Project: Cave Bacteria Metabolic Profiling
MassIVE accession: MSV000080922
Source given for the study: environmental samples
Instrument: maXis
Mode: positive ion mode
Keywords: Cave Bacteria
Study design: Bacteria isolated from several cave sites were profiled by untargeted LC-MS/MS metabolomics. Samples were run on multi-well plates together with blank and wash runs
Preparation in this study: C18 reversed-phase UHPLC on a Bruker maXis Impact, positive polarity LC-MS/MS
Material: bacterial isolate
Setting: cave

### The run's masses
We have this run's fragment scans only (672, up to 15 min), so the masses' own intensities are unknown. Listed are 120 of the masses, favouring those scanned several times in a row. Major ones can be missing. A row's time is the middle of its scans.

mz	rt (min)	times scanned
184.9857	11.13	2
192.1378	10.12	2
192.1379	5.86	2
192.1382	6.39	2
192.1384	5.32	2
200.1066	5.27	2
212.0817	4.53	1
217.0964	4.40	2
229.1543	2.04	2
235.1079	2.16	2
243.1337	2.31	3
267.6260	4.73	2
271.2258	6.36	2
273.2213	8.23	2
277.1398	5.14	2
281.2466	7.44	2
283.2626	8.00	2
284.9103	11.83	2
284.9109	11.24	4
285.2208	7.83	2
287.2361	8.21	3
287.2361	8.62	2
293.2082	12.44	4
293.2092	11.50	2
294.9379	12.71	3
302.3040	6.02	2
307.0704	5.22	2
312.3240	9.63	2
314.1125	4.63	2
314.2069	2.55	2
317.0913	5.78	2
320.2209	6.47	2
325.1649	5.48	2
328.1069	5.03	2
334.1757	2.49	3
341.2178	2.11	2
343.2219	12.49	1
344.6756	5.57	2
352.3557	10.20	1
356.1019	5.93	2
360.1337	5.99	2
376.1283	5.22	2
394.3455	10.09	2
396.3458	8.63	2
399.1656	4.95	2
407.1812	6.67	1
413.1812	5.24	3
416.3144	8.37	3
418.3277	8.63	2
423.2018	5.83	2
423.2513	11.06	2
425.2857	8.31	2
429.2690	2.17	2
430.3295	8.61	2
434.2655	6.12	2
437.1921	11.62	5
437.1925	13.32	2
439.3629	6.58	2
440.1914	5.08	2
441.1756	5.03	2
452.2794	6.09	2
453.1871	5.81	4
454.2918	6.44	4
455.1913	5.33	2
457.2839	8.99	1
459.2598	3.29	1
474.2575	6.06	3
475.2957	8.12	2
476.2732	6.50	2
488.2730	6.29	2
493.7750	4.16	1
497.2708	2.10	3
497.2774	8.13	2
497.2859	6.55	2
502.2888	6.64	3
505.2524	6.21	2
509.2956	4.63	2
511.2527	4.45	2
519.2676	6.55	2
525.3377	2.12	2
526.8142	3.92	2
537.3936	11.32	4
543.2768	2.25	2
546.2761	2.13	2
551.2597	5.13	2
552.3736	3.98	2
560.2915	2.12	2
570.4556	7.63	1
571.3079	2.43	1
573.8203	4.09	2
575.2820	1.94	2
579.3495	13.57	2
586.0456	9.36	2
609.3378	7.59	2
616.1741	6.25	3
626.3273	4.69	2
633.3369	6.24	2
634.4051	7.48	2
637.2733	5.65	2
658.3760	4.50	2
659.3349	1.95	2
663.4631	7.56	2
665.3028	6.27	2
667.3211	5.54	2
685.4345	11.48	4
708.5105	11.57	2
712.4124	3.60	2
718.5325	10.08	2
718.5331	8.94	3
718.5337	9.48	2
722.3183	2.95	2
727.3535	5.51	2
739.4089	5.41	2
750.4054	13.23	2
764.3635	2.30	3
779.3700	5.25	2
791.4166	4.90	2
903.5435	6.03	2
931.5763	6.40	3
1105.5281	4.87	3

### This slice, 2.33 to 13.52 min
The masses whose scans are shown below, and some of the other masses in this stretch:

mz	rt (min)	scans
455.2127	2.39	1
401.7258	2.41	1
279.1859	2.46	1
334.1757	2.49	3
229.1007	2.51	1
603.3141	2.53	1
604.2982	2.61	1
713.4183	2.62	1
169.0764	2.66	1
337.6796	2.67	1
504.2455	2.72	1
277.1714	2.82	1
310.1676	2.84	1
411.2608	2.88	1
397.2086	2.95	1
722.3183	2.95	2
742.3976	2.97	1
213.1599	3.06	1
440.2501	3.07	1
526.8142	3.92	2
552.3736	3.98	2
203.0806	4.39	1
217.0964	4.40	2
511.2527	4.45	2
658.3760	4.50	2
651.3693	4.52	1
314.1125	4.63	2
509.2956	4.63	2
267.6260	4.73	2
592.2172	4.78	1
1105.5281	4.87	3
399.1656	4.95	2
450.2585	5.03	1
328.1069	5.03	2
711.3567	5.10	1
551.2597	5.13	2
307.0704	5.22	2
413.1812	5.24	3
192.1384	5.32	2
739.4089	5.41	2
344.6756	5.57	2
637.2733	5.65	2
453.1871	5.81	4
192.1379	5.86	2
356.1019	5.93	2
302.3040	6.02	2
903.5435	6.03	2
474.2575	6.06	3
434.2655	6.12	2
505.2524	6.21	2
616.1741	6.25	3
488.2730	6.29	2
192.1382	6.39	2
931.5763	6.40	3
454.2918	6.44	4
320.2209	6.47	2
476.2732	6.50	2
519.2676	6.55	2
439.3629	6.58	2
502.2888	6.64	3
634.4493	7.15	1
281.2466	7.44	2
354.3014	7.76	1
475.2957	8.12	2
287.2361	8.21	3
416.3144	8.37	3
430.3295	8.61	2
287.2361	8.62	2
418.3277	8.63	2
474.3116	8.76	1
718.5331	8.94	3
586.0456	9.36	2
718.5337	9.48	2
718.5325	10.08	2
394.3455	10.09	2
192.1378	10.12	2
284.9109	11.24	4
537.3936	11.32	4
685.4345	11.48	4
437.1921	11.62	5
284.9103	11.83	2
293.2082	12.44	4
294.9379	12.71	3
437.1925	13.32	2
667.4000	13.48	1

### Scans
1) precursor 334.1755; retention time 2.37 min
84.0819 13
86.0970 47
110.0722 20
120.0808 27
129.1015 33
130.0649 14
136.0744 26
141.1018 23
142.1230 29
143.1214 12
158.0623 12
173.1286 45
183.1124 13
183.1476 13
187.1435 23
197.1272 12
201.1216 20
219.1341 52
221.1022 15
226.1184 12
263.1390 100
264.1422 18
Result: Tentatively Ala-Pro-Phe, CC(N)C(=O)N1CCCC1C(=O)NC(Cc1ccccc1)C(=O)O or a related isomer (C17H23N3O4, [M+H]+). Estimated probability 0.57.

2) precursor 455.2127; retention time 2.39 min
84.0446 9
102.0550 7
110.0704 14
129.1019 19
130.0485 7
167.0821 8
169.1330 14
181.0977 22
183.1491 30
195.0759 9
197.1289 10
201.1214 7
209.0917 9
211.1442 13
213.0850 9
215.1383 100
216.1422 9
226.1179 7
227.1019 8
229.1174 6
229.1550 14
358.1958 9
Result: Likely formula C20H30N4O8 ([M+H]+, ion C20H31N4O8+). Estimated probability 0.89.
Candidates for C20H30N4O8 [M+H]+, with the chance of each: 16% CC(C)C(NC(=O)C1CCCN1C(=O)C(CCC(=O)O)NC(=O)C1CCC(=O)N1)C(=O)O (in silico); 84% something else

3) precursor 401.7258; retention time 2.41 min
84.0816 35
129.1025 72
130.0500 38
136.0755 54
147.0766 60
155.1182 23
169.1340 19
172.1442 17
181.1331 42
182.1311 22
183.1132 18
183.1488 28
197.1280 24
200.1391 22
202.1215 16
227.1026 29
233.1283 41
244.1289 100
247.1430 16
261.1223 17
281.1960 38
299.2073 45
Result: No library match. No confident formula. Small ions: 84.0816 C5H10N+.

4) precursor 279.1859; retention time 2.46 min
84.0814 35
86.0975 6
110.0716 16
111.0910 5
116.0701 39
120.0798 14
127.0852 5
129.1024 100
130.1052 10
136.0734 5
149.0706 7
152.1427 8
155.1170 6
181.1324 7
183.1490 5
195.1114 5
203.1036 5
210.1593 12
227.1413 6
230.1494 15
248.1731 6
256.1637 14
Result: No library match. No confident formula. Small ions: 116.0701 C5H10NO2+, 86.0975 C5H12N+, 84.0814 C5H10N+.

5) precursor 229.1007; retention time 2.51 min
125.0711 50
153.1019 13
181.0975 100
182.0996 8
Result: Tentatively cyclo(methionylpropyl), CSCCC1NC(=O)C2CCCN2C1=O or a related isomer (C10H16N2O2S, [M+H]+). Estimated probability 0.60.

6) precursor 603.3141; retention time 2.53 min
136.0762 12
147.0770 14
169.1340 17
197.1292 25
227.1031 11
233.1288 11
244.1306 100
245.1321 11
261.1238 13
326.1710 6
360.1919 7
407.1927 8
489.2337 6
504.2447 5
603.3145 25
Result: Likely CC(C)C(N)C(=O)N1CCCC1C(=O)NC(Cc1ccc(O)cc1)C(=O)N1CCCC1C(=O)NC(CCC(N)=O)C(=O)O or a close isomer (C29H42N6O8, [M+H]+). Estimated probability 0.77.

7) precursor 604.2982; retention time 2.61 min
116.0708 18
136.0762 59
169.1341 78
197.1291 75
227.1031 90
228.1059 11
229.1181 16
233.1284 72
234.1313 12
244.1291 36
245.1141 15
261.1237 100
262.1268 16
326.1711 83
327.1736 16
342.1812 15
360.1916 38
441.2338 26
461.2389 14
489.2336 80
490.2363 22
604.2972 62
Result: Likely beta-casochemotide-1, CC(C)C(NC(=O)C1CCCN1C(=O)C(N)Cc1ccc(O)cc1)C(=O)NC(CCC(=O)O)C(=O)N1CCCC1C(=O)O or a close isomer (C29H41N5O9, [M+H]+). Estimated probability 0.74.

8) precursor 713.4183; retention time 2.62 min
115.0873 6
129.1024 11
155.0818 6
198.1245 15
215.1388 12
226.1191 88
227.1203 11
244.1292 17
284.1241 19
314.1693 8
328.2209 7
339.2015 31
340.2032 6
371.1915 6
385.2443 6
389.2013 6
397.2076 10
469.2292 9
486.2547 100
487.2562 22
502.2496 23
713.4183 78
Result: Ion formula probably C32H57N8O10+. Estimated probability 0.66.

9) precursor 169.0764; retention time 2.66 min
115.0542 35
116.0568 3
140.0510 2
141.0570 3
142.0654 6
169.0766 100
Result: [M+H]+ of C11H8N2; best candidate, uncertain: Norharman, c1ccc2c(c1)[nH]c1cnccc12. Estimated probability 0.59.
Candidates for C11H8N2 [M+H]+, with the chance of each: 59% Norharman, c1ccc2c(c1)[nH]c1cnccc12; 5% 5-Carboline, c1ccc2c(c1)[nH]c1ccncc12; 36% something else

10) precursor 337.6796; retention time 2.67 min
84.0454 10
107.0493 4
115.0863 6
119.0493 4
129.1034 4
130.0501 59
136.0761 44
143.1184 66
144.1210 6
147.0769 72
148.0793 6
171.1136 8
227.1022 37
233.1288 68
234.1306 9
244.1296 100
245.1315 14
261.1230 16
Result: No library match. No confident formula. Small ions: 115.0863 C5H11N2O+, 84.0454 C4H6NO+.

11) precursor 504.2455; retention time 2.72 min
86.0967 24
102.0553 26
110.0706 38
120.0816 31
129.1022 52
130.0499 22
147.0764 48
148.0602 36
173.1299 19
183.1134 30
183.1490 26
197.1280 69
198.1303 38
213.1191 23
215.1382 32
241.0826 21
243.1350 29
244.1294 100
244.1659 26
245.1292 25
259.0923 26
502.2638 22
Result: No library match. No confident formula. Small ions: 102.0553 C4H8NO2+, 86.0967 C5H12N+.

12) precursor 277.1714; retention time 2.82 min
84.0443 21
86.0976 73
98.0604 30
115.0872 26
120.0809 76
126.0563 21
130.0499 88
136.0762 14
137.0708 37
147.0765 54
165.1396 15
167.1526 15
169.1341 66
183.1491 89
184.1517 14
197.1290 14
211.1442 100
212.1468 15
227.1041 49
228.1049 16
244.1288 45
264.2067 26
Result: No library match. No confident formula. Small ions: 165.1396 C10H17N2+, 115.0872 C5H11N2O+, 86.0976 C5H12N+.

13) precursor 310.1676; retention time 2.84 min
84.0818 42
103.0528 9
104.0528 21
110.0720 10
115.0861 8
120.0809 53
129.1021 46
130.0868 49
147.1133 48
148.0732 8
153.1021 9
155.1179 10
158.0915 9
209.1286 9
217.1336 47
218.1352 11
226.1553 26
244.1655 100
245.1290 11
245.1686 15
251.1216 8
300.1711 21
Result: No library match. No confident formula. Small ions: 115.0861 C5H11N2O+, 84.0818 C5H10N+.

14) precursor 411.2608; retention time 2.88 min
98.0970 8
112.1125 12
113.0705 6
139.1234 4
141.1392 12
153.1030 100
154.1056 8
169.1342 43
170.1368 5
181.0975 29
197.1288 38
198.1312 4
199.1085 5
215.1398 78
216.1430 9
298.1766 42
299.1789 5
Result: Likely formula C20H34N4O5 ([M+H]+, ion C20H35N4O5+). Estimated probability 0.87.

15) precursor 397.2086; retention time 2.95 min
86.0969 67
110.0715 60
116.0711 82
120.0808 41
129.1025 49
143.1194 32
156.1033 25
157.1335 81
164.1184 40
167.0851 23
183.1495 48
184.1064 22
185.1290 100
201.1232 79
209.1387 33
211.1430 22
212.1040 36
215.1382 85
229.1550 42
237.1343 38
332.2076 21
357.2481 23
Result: Likely formula C18H28N4O6 ([M+H]+, ion C18H29N4O6+). This scan alone may not settle the call. Estimated probability 0.81.

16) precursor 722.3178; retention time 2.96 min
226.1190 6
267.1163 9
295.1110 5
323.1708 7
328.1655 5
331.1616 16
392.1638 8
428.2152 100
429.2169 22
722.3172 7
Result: Likely formula C32H47N7O10S ([M+H]+, ion C32H48N7O10S+). Estimated probability 0.81.
Candidates for C32H47N7O10S [M+H]+, with the chance of each: 20% CS(=O)CCC(N)C(=O)NC(Cc1ccccc1)C(=O)N1CCCC1C(=O)N1CCCC1C(=O)NC(CCC(N)=O)C(=O)NC(CO)C(=O)O (in silico); 80% something else

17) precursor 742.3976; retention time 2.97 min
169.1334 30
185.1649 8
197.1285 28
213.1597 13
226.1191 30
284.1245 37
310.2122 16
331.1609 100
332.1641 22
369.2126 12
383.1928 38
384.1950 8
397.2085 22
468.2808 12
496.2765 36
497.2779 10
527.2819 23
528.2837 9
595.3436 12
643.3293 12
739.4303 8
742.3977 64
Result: Tentatively CCC(C)C(NC(=O)C(CCC(=O)O)NC(=O)CNC(=O)C1CCCN1C(=O)C(N)C(C)C)C(=O)NC(C(=O)NC(CCC(=O)O)C(=O)O)C(C)C or a related isomer (C33H55N7O12, [M+H]+). Estimated probability 0.51.
Candidates for C33H55N7O12 [M+H]+, with the chance of each: 29% CCC(C)C(NC(=O)C(CCC(=O)O)NC(=O)CNC(=O)C1CCCN1C(=O)C(N)C(C)C)C(=O)NC(C(=O)NC(CCC(=O)O)C(=O)O)C(C)C; 71% something else

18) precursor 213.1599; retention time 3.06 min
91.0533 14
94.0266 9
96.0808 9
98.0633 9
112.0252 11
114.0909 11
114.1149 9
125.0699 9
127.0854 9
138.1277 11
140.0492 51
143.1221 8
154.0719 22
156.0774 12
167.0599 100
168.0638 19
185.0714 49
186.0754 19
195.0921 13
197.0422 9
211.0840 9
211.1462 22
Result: Ion formula C11H21N2O2+; adduct and structure open. This scan alone may not settle the call. Some main peaks are unassigned, so the spectrum may be mixed.

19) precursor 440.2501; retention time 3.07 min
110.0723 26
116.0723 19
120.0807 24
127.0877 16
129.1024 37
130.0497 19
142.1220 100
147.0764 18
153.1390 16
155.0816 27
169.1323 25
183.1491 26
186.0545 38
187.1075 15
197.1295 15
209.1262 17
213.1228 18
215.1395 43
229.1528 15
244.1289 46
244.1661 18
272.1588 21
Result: Likely formula C20H33N5O6 ([M+H]+, ion C20H34N5O6+). This scan alone may not settle the call. Estimated probability 0.72.

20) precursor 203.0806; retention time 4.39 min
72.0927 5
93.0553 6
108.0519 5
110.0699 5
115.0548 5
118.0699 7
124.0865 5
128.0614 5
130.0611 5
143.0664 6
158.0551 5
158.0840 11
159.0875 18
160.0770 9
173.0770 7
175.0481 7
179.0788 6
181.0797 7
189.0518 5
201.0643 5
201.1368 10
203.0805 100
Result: Ion formula probably C11H11N2O2+. This scan alone may not settle the call.

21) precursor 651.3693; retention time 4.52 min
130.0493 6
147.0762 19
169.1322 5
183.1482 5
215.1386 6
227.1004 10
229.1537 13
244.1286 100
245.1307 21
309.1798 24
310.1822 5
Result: Ion formula C31H51N6O9+; adduct and structure open. Estimated probability 0.95.

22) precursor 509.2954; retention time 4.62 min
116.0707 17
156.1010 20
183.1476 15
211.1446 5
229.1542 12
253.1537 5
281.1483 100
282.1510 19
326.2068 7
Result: Likely formula C25H40N4O7 ([M+H]+, ion C25H41N4O7+). Estimated probability 0.91.

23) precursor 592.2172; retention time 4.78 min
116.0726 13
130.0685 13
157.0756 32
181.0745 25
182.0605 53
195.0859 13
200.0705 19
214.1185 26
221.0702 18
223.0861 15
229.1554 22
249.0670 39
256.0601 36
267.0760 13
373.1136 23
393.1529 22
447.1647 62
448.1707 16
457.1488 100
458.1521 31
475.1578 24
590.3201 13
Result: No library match. Candidate ion formulas, none certain: C27H34N3O12+ 0.08.

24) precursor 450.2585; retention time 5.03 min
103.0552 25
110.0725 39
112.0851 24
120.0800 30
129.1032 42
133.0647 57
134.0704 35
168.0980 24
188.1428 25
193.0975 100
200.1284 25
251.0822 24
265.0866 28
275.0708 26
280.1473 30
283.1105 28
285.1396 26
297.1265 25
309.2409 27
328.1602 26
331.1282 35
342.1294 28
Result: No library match. No confident formula. Precursor loses C2H8NO4P to 309.2409.

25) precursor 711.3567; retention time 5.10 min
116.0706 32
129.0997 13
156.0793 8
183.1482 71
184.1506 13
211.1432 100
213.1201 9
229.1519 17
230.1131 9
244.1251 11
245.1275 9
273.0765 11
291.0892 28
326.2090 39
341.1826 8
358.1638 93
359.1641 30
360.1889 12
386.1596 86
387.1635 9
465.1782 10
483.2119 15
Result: Formula C39H44F2N8O3 ([M+H]+), rings plus double bonds: 21. No structure assigned.

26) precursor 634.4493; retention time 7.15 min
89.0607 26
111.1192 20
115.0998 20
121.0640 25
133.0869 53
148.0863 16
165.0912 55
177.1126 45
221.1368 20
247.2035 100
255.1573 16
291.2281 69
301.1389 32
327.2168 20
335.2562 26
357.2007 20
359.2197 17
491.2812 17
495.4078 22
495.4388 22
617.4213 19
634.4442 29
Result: Ion formula probably C33H64NO10+. Estimated probability 0.90.

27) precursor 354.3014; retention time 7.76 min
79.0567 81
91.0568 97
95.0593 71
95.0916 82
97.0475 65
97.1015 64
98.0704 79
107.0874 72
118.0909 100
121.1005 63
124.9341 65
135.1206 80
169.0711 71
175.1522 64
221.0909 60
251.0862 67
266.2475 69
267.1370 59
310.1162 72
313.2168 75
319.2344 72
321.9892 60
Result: Ion formula probably C21H40NO3+. This scan alone may not settle the call. Some main peaks are unassigned, so the spectrum may be mixed.

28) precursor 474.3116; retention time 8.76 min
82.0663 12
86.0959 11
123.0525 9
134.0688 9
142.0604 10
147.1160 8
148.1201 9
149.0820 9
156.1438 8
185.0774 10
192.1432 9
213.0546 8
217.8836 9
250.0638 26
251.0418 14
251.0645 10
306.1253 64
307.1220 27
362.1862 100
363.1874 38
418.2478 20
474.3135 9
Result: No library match. No confident formula. Precursor loses C4H8 to 418.2478. Small ions: 86.0959 C5H12N+, 82.0663 C5H8N+.

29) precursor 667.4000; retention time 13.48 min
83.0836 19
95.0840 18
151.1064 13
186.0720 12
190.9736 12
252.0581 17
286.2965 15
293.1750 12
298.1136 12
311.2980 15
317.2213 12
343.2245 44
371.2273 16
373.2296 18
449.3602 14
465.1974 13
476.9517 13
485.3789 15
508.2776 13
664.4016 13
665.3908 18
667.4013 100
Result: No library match. No confident formula. Small ions: 151.1064 C5H15N2O3+.

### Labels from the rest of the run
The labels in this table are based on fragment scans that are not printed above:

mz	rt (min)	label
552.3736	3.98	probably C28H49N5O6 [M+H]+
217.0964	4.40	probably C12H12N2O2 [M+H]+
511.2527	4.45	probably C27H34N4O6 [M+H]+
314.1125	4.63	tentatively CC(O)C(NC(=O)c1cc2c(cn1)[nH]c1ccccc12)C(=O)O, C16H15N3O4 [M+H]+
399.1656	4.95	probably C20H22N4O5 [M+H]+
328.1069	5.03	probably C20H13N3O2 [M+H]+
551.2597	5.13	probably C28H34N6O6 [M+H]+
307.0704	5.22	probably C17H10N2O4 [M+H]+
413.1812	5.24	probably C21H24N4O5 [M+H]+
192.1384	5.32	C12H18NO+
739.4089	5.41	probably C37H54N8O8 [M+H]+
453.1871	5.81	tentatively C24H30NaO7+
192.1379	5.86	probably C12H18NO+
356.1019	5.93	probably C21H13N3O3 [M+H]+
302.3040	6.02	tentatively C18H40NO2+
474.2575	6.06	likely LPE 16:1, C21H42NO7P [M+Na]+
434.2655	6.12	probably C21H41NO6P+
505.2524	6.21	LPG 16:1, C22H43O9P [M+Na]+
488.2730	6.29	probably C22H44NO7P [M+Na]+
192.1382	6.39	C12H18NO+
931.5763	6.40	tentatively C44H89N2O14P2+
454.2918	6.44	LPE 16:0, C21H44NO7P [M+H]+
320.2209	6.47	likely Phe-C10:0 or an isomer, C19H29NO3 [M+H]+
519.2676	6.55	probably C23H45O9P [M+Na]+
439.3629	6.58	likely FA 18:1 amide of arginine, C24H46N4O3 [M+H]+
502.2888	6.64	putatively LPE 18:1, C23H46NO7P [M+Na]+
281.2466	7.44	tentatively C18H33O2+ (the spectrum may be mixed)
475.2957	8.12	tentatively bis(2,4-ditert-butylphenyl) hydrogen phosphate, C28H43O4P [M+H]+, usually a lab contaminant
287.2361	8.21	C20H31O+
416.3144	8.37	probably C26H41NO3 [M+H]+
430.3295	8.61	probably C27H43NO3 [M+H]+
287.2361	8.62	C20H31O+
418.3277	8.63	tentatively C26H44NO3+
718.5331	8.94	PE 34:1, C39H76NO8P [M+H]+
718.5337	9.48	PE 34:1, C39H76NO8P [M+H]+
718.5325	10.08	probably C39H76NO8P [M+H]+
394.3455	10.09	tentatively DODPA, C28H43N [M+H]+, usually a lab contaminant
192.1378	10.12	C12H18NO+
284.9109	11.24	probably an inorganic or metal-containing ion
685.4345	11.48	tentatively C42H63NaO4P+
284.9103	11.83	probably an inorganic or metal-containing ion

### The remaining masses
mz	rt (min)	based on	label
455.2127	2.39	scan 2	probably C20H30N4O8 [M+H]+
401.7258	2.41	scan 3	unknown
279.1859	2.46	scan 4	unknown
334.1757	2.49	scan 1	tentatively Ala-Pro-Phe or an isomer, C17H23N3O4 [M+H]+
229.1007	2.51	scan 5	tentatively cyclo(methionylpropyl) or an isomer, C10H16N2O2S [M+H]+
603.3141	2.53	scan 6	likely CC(C)C(N)C(=O)N1CCCC1C(=O)NC(Cc1ccc(O)cc1)C(=O)N1CCCC1C(=O)NC(CCC(N)=O)C(=O)O or an isomer, C29H42N6O8 [M+H]+
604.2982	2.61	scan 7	likely beta-casochemotide-1 or an isomer, C29H41N5O9 [M+H]+
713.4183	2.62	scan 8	tentatively C32H57N8O10+
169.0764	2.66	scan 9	tentatively Norharman, C11H8N2 [M+H]+
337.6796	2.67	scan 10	unknown
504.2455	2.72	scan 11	unknown
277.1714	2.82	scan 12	unknown
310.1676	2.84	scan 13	unknown
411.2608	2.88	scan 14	probably C20H34N4O5 [M+H]+
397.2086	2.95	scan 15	probably C18H28N4O6 [M+H]+
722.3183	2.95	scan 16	probably C32H47N7O10S [M+H]+
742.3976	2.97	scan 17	tentatively CCC(C)C(NC(=O)C(CCC(=O)O)NC(=O)CNC(=O)C1CCCN1C(=O)C(N)C(C)C)C(=O)NC(C(=O)NC(CCC(=O)O)C(=O)O)C(C)C or an isomer, C33H55N7O12 [M+H]+
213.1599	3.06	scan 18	probably C11H21N2O2+ (the spectrum may be mixed)
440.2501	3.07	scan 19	probably C20H33N5O6 [M+H]+
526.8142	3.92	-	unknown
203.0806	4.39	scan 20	tentatively C11H11N2O2+
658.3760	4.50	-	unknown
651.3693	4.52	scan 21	C31H51N6O9+
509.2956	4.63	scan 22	probably C25H40N4O7 [M+H]+
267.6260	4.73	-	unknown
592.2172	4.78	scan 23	unknown
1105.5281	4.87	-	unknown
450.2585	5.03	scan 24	unknown
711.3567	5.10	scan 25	probably C39H44F2N8O3 [M+H]+
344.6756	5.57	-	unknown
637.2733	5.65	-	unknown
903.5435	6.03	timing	probably [2M+H]+ of the molecule that gives 474.2575 (likely LPE 16:1)
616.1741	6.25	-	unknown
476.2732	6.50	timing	probably [M+Na]+ of the molecule that gives 454.2918 (LPE 16:0)
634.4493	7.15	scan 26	tentatively C33H64NO10+
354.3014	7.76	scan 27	tentatively C21H40NO3+ (the spectrum may be mixed)
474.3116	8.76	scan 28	unknown
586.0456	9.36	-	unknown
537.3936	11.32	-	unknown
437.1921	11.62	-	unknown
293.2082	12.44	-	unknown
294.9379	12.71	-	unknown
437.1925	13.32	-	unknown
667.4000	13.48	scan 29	unknown

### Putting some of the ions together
- At 6.06 min, 2 masses probably come from one molecule, likely LPE 16:1 (C21H42NO7P): 474.2575 [M+Na]+ and 903.5435 [2M+H]+.
- At 6.44 min, 2 masses probably come from one molecule, LPE 16:0 (C21H44NO7P): 454.2918 [M+H]+ and 476.2732 [M+Na]+.